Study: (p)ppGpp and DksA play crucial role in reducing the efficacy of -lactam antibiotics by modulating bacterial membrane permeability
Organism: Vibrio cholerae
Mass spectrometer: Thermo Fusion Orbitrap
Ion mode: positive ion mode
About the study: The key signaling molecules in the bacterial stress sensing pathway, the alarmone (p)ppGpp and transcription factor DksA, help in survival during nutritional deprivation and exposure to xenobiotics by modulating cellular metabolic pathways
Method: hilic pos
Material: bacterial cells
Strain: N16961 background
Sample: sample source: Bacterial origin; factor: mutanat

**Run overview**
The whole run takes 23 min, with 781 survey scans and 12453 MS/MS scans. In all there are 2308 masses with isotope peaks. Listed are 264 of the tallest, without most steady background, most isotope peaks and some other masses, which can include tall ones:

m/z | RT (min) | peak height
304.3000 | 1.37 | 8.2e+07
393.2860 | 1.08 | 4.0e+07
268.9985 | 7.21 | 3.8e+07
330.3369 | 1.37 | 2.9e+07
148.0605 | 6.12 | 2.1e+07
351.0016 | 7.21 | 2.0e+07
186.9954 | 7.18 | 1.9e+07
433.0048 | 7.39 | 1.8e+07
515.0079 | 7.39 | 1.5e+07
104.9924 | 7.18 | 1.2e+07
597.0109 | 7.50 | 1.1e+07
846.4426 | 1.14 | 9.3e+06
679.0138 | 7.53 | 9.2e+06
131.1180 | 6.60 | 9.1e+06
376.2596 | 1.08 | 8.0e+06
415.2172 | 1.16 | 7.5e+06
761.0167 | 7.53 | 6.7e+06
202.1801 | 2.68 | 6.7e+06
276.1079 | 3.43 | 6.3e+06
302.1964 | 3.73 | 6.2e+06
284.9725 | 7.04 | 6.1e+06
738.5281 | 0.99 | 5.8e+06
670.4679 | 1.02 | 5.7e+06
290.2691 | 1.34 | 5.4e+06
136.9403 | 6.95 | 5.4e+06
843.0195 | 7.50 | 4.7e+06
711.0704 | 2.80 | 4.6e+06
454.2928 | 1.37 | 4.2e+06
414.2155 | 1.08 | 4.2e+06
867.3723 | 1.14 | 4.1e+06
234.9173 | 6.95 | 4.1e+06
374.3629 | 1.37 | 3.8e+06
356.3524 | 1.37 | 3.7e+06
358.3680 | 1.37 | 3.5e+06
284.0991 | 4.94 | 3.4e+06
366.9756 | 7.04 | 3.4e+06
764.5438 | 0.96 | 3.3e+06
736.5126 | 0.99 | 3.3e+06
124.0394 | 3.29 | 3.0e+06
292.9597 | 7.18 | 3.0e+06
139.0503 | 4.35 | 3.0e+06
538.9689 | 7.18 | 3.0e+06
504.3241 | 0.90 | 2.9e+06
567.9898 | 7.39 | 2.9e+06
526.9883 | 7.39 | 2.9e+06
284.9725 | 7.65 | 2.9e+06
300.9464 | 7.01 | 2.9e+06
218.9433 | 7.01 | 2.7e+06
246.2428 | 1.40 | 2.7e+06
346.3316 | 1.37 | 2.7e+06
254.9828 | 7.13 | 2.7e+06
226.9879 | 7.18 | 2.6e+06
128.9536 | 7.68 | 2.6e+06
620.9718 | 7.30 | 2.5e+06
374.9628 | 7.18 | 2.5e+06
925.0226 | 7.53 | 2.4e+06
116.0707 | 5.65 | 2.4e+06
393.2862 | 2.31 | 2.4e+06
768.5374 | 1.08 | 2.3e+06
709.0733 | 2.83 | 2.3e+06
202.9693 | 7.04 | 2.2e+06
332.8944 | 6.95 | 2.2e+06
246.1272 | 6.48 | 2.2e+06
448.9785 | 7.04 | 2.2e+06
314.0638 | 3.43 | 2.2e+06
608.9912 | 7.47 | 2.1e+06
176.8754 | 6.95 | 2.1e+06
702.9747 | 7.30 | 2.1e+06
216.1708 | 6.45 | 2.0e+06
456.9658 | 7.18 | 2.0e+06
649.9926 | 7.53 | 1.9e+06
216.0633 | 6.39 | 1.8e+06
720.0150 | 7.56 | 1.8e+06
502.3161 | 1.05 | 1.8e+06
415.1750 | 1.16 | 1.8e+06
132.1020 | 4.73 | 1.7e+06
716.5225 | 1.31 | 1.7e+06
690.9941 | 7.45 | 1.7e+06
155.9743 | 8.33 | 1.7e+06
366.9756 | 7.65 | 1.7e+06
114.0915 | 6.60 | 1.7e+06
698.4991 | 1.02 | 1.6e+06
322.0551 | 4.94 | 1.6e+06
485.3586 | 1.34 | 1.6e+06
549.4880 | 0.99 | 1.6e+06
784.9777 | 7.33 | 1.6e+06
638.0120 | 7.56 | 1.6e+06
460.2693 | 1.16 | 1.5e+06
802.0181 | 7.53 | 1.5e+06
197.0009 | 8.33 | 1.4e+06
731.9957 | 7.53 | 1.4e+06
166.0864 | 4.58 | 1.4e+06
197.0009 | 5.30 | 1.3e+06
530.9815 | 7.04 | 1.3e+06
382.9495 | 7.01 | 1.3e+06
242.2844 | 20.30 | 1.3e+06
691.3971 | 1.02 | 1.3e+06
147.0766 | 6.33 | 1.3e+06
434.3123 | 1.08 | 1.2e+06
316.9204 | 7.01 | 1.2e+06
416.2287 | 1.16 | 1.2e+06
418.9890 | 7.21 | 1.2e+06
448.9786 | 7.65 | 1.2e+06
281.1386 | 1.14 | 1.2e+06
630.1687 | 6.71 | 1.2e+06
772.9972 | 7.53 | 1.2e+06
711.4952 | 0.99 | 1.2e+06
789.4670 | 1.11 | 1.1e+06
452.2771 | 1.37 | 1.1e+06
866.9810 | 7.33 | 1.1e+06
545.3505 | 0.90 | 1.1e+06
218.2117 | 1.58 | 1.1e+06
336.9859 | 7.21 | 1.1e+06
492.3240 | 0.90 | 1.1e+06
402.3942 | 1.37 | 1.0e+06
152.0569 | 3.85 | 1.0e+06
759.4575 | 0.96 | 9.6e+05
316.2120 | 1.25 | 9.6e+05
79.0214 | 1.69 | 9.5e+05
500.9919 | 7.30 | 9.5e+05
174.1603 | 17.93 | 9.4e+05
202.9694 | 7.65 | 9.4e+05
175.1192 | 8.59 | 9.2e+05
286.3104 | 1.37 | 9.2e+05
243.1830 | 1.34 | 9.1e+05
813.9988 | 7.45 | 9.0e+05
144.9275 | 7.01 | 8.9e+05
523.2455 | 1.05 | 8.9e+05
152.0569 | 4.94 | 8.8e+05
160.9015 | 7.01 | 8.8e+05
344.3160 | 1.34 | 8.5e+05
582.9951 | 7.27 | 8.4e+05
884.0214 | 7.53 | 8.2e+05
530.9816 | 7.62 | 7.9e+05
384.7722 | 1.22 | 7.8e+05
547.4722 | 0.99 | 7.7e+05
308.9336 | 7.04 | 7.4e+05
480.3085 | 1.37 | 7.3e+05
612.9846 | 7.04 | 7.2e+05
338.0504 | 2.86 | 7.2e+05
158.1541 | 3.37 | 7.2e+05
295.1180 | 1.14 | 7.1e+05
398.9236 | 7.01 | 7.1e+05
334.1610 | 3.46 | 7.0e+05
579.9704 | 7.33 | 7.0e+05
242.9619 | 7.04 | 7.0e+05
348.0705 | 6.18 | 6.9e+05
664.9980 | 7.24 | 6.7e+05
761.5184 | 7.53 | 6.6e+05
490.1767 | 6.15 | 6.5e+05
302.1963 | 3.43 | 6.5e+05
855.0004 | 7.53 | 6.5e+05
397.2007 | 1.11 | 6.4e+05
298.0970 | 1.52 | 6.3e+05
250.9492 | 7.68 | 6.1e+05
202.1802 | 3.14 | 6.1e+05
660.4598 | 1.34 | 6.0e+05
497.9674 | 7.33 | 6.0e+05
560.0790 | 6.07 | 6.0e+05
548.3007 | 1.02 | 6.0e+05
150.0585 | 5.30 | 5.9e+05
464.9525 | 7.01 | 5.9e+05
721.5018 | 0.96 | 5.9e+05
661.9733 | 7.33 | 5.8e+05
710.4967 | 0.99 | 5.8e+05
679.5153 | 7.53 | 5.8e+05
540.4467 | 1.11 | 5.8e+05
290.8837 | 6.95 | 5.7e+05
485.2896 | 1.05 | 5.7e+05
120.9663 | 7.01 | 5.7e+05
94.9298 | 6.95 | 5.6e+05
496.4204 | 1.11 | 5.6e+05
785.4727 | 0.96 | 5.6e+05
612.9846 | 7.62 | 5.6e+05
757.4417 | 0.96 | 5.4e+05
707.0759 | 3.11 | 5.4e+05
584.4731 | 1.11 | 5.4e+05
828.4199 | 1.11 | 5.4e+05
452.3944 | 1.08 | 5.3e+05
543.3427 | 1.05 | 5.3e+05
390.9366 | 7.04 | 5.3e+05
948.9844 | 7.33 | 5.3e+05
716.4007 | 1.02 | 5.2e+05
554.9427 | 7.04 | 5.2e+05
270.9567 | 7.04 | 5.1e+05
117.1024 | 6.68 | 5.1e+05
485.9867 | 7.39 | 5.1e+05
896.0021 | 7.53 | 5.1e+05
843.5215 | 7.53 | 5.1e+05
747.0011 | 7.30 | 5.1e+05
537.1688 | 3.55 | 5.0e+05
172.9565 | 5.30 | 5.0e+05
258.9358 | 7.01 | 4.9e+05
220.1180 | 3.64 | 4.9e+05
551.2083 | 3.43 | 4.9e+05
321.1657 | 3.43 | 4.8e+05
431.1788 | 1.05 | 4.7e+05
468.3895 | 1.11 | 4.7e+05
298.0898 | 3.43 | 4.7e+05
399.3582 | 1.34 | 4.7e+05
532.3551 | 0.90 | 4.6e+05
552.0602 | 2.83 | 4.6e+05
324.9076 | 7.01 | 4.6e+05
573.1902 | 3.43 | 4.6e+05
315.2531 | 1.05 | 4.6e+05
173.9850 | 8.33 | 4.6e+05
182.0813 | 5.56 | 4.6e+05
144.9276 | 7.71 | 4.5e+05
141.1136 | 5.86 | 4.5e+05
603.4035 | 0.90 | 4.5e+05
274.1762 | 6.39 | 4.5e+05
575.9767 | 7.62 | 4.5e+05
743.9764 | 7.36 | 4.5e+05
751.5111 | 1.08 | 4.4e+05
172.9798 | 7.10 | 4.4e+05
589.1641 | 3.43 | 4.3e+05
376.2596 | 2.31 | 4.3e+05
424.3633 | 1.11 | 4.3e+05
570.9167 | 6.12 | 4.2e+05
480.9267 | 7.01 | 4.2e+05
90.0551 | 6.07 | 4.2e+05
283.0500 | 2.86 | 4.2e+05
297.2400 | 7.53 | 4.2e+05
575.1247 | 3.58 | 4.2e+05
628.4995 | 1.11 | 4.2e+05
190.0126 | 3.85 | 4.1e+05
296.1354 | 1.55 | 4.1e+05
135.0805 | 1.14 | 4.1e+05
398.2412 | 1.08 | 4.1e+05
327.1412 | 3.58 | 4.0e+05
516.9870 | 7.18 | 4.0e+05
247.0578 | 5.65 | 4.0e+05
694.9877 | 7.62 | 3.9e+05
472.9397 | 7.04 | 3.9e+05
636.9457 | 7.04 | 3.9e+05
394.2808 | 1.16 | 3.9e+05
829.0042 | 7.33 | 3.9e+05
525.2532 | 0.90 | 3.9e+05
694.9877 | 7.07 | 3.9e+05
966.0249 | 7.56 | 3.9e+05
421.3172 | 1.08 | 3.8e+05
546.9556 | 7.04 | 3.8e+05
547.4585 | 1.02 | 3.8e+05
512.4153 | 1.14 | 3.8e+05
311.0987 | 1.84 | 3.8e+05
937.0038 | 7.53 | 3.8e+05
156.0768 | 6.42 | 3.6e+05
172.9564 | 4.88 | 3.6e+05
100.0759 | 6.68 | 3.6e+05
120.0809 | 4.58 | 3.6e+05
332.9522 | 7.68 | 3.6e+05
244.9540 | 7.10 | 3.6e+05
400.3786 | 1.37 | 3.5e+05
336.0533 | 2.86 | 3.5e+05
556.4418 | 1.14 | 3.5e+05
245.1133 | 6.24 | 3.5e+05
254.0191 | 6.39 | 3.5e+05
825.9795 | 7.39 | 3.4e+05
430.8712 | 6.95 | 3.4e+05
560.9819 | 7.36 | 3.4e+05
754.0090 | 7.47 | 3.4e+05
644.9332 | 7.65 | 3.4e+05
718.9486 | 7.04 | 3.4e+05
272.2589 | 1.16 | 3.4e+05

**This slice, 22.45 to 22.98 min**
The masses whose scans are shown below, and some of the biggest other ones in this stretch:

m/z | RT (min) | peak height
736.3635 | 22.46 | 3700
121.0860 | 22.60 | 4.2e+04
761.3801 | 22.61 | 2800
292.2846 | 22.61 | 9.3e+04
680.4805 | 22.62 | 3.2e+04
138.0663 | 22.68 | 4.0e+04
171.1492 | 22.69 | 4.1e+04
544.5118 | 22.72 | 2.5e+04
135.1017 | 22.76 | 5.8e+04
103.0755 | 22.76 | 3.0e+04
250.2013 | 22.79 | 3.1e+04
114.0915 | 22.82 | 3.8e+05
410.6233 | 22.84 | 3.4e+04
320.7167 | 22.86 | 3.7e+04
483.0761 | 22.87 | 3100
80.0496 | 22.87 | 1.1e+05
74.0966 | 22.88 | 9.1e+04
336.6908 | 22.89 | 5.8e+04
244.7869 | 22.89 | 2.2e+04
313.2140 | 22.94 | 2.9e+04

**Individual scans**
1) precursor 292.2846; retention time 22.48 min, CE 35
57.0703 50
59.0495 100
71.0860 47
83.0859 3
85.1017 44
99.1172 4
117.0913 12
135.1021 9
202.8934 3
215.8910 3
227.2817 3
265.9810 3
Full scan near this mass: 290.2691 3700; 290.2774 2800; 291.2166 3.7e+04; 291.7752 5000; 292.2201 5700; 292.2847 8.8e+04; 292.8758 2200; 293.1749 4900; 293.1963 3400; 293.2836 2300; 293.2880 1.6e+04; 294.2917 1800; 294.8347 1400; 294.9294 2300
Likely formula C16H34O3 ([M+NH4]+, ion C16H38NO3+).
Assigned peaks: 57.0703 C4H9+; 59.0495 C3H7O+; 71.0860 C5H11+; 85.1017 C6H13+; 117.0913 C6H13O2+; 135.1021 C6H15O3+ loss of C10H23N

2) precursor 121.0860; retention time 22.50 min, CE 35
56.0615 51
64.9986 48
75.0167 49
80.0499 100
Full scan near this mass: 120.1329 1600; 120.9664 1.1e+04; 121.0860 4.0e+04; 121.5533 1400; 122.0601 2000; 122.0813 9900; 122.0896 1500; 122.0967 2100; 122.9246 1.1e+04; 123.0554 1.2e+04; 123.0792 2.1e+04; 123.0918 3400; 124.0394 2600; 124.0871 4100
Likely formula C5H12O3 ([M+H]+, ion C5H13O3+). Much of the strong signal is not assigned to this ion.

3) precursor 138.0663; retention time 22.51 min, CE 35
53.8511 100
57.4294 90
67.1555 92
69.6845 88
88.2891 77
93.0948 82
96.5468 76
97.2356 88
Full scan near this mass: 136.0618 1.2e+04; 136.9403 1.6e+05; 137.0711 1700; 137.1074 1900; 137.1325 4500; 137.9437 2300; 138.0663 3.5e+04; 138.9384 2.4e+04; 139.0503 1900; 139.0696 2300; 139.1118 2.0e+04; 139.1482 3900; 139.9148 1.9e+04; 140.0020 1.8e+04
Composition C6H8N3O+; not identified further. A better scan would help confirm this. Much of the strong signal is not assigned to this ion.

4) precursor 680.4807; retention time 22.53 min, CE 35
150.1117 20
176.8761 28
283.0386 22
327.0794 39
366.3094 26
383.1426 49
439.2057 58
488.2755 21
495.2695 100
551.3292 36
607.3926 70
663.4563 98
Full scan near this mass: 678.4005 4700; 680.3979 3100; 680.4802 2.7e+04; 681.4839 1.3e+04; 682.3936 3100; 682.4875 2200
[M+NH4]+ of C42H63O4P, probably Tris(2,4-di-tert-butylphenyl)phosphate, CC(C)(C)c1ccc(OP(=O)(Oc2ccc(C(C)(C)C)cc2C(C)(C)C)Oc2ccc(C(C)(C)C)cc2C(C)(C)C)c(C(C)(C)C)c1. Class: Organic phosphoric acids and derivatives.
Ranked candidates for C42H63O4P [M+NH4]+: Tris(2,4-di-tert-butylphenyl)phosphate, CC(C)(C)c1ccc(OP(=O)(Oc2ccc(C(C)(C)C)cc2C(C)(C)C)Oc2ccc(C(C)(C)C)cc2C(C)(C)C)c(C(C)(C)C)c1 0.81; none of these 0.19
Assigned peaks: 327.0794 C18H16O4P+; 383.1426 C22H24O4P+; 439.2057 C26H32O4P+; 495.2695 C30H40O4P+ loss of C12H27N; 551.3292 C34H48O4P+ loss of C8H19N; 607.3926 C38H56O4P+ loss of C4H11N; 663.4563 C42H64O4P+ loss of NH3

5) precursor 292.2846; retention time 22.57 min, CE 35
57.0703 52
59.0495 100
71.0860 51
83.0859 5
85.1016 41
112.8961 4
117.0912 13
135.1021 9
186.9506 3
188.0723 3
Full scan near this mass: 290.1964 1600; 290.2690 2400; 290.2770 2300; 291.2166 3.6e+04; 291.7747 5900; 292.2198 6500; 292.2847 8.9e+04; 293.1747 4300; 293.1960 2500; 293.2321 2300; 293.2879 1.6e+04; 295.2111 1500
Likely formula C16H34O3 ([M+NH4]+, ion C16H38NO3+).
Assigned peaks: 57.0703 C4H9+; 59.0495 C3H7O+; 71.0860 C5H11+; 83.0859 C6H11+; 85.1016 C6H13+; 117.0912 C6H13O2+; 135.1021 C6H15O3+ loss of C10H23N

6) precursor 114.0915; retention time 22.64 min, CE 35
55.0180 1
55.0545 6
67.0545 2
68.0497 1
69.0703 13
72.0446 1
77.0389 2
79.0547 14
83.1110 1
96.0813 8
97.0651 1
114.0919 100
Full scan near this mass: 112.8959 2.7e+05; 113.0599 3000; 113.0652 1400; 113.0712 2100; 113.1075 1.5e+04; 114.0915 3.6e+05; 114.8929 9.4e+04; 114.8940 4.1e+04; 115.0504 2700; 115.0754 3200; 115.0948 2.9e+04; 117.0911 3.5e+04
Composition C6H12NO+; not identified further.
Assigned peaks: 55.0180 C3H3O+ loss of C3H9N; 55.0545 C4H7+ loss of C2H5NO; 67.0545 C5H7+ loss of CH5NO; 68.0497 C4H6N+ loss of C2H6O; 69.0703 C5H9+ loss of CH3NO; 72.0446 C3H6NO+ loss of C3H6; 79.0547 C6H7+ loss of H2O + NH3; 96.0813 C6H10N+ loss of H2O; 97.0651 C6H9O+ loss of NH3; 114.0919 precursor

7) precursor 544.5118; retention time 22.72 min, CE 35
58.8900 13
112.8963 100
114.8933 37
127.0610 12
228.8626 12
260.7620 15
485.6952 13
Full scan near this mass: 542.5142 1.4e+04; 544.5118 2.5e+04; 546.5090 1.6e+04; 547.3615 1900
Likely inorganic or metal-containing ion.

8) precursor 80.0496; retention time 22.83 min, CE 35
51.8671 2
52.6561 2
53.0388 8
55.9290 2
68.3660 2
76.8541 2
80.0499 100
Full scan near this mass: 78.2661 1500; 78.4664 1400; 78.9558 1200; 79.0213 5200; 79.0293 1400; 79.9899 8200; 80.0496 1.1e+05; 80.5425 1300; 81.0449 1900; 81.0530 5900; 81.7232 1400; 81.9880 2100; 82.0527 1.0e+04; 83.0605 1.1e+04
Composition C5H6N+; not identified further. A better scan would help confirm this.

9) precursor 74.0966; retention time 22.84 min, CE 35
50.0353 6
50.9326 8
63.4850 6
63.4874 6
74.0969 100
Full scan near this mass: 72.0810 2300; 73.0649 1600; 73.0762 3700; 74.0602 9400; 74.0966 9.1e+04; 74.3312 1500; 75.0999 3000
Best ion formula, uncertain: C4H12N+. A better scan would help confirm this.

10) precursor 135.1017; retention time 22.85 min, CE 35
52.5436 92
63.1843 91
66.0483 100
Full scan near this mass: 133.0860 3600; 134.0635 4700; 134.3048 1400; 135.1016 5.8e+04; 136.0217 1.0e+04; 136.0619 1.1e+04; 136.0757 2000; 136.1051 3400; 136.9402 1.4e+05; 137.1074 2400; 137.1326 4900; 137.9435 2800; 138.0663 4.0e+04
Composition C6H15O3+; not identified further. A better scan would help confirm this. Much of the strong signal is not assigned to this ion.

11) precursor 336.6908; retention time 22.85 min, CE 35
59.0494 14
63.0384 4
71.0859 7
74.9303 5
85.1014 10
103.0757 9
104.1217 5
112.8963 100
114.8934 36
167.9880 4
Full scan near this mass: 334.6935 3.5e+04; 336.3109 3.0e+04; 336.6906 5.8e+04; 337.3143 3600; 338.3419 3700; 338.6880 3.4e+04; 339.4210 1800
Likely inorganic or metal-containing ion.

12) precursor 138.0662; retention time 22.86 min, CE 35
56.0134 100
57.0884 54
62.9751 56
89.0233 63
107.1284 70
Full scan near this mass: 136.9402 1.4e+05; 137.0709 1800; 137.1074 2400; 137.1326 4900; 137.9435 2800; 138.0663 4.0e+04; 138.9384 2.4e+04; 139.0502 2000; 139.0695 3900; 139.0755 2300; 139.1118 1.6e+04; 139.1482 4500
Composition C6H8N3O+; not identified further. Much of the strong signal is not assigned to this ion.

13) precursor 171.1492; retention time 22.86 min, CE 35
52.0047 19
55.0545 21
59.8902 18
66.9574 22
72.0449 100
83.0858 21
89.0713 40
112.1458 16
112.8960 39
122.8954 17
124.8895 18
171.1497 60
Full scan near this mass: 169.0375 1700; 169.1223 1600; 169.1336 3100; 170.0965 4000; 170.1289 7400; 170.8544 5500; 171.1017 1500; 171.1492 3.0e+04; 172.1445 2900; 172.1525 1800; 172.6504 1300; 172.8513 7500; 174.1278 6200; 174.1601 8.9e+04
Likely formula C9H18N2O ([M+H]+, ion C9H19N2O+). A better scan would help confirm this.
Ranked candidates for C9H18N2O [M+H]+: 3-Cyclohexyl-1,1-dimethylurea, CN(C)C(=O)NC1CCCCC1 0.35; none of these 0.65
Assigned peaks: 55.0545 C4H7+ loss of C5H12N2O; 72.0449 C3H6NO+ loss of C6H13N; 83.0858 C6H11+ loss of C3H8N2O; 89.0713 C3H9N2O+ loss of C6H10; 171.1497 precursor

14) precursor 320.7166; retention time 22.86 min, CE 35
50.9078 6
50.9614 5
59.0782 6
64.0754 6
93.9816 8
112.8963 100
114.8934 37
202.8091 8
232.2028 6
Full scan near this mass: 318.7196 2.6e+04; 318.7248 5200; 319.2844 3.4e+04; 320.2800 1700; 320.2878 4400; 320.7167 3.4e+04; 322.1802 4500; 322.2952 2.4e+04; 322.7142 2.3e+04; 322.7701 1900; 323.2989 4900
Likely inorganic or metal-containing ion. A better scan would help confirm this.

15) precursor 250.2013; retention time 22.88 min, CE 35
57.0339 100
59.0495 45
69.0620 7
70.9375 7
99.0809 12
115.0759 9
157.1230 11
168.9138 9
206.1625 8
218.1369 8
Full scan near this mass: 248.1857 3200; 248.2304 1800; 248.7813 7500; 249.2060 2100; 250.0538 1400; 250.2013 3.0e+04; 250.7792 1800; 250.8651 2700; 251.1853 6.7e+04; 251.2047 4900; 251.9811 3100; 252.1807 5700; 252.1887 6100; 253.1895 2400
Best ion formula, uncertain: C12H28NO4+.
Ranked candidates for C12H24O4 [M+NH4]+: C=CCOCC(C)OCC(C)OCC(C)O 0.31; 2-[2-(2-prop-2-enoxypropoxy)propoxy]propan-1-ol, C=CCOC(C)COC(C)COC(C)CO 0.05; none of these 0.64
Assigned peaks: 57.0339 C3H5O+; 59.0495 C3H7O+ loss of C9H21NO3; 99.0809 C6H11O+; 115.0759 C6H11O2+; 157.1230 C9H17O2+

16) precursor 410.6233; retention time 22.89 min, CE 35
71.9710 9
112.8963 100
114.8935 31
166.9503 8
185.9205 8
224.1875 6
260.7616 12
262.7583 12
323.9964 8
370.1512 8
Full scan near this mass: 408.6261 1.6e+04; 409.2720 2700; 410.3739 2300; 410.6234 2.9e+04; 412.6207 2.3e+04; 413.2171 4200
Likely inorganic or metal-containing ion. A better scan would help confirm this.

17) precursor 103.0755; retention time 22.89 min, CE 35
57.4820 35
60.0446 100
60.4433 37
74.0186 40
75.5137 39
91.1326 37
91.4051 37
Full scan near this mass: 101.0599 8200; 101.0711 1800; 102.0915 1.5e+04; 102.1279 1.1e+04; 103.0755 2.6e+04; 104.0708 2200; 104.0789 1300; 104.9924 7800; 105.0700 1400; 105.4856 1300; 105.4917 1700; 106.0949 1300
Composition C5H11O2+; not identified further. A better scan would help confirm this. Much of the strong signal is not assigned to this ion.

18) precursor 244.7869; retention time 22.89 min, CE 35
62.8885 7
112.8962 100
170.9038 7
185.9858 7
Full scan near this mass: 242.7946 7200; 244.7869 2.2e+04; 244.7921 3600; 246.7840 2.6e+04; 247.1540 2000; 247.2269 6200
Likely inorganic or metal-containing ion.

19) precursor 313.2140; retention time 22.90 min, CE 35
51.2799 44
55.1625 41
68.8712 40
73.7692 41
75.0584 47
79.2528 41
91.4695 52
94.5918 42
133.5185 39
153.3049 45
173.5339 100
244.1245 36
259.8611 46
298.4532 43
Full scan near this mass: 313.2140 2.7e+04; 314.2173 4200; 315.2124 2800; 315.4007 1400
Composition C16H34KO3+; not identified further. Another ion of the same compound would help confirm this. Much of the strong signal is not assigned to this ion.

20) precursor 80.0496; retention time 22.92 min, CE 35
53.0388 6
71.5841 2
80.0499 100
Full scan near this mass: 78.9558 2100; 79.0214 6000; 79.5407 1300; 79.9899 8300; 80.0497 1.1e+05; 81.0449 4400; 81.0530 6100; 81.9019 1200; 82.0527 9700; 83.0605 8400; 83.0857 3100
Composition C5H6N+; not identified further. A better scan would help confirm this.
Assigned peaks: 53.0388 C4H5+ loss of HCN; 80.0499 precursor

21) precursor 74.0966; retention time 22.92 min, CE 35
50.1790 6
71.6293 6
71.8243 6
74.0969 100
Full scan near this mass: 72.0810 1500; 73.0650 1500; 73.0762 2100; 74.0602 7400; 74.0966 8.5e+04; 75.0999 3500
Best ion formula, uncertain: C4H12N+. A better scan would help confirm this.

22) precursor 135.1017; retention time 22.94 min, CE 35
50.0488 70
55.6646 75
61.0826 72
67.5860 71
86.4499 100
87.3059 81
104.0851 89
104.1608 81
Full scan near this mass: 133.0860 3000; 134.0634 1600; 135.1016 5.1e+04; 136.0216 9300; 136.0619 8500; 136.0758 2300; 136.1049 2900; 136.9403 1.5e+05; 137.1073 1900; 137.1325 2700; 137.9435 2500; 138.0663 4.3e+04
Likely formula C6H14O3 ([M+H]+, ion C6H15O3+). Much of the strong signal is not assigned to this ion.

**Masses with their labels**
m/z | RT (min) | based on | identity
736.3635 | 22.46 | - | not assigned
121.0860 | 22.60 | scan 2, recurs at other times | probably C5H12O3 [M+H]+ (the spectrum may be mixed) (perhaps background, or a peak's tail)
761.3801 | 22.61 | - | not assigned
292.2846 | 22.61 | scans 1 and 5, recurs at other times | probably C16H34O3 [M+NH4]+ (perhaps background, or a peak's tail)
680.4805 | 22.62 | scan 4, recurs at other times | likely Tris(2,4-di-tert-butylphenyl)phosphate, C42H63O4P [M+NH4]+, usually a lab contaminant (perhaps background, or a peak's tail)
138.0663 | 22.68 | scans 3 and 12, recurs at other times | probably C6H8N3O+ (the spectrum may be mixed) (perhaps background, or a peak's tail)
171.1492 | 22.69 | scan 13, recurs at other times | probably C9H18N2O [M+H]+ (perhaps background, or a peak's tail)
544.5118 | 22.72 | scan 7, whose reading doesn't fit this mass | not assigned
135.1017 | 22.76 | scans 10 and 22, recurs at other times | probably C6H14O3 [M+H]+ (the spectrum may be mixed) (perhaps background, or a peak's tail)
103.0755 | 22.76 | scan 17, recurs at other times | probably C5H11O2+ (the spectrum may be mixed) (perhaps background, or a peak's tail)
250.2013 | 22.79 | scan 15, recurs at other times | tentatively C12H28NO4+ (perhaps background, or a peak's tail)
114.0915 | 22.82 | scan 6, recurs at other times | C6H12NO+ (perhaps background, or a peak's tail)
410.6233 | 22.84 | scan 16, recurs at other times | probably an inorganic or metal-containing ion (perhaps background, or a peak's tail)
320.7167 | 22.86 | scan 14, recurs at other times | probably an inorganic or metal-containing ion (perhaps background, or a peak's tail)
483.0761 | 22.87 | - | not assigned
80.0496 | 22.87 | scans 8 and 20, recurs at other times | probably C5H6N+ (perhaps background, or a peak's tail)
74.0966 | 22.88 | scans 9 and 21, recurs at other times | tentatively C4H12N+ (perhaps background, or a peak's tail)
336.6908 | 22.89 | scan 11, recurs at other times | probably an inorganic or metal-containing ion (perhaps background, or a peak's tail)
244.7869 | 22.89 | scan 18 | probably an inorganic or metal-containing ion
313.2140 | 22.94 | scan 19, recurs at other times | probably C16H34KO3+ (the spectrum may be mixed) (perhaps background, or a peak's tail)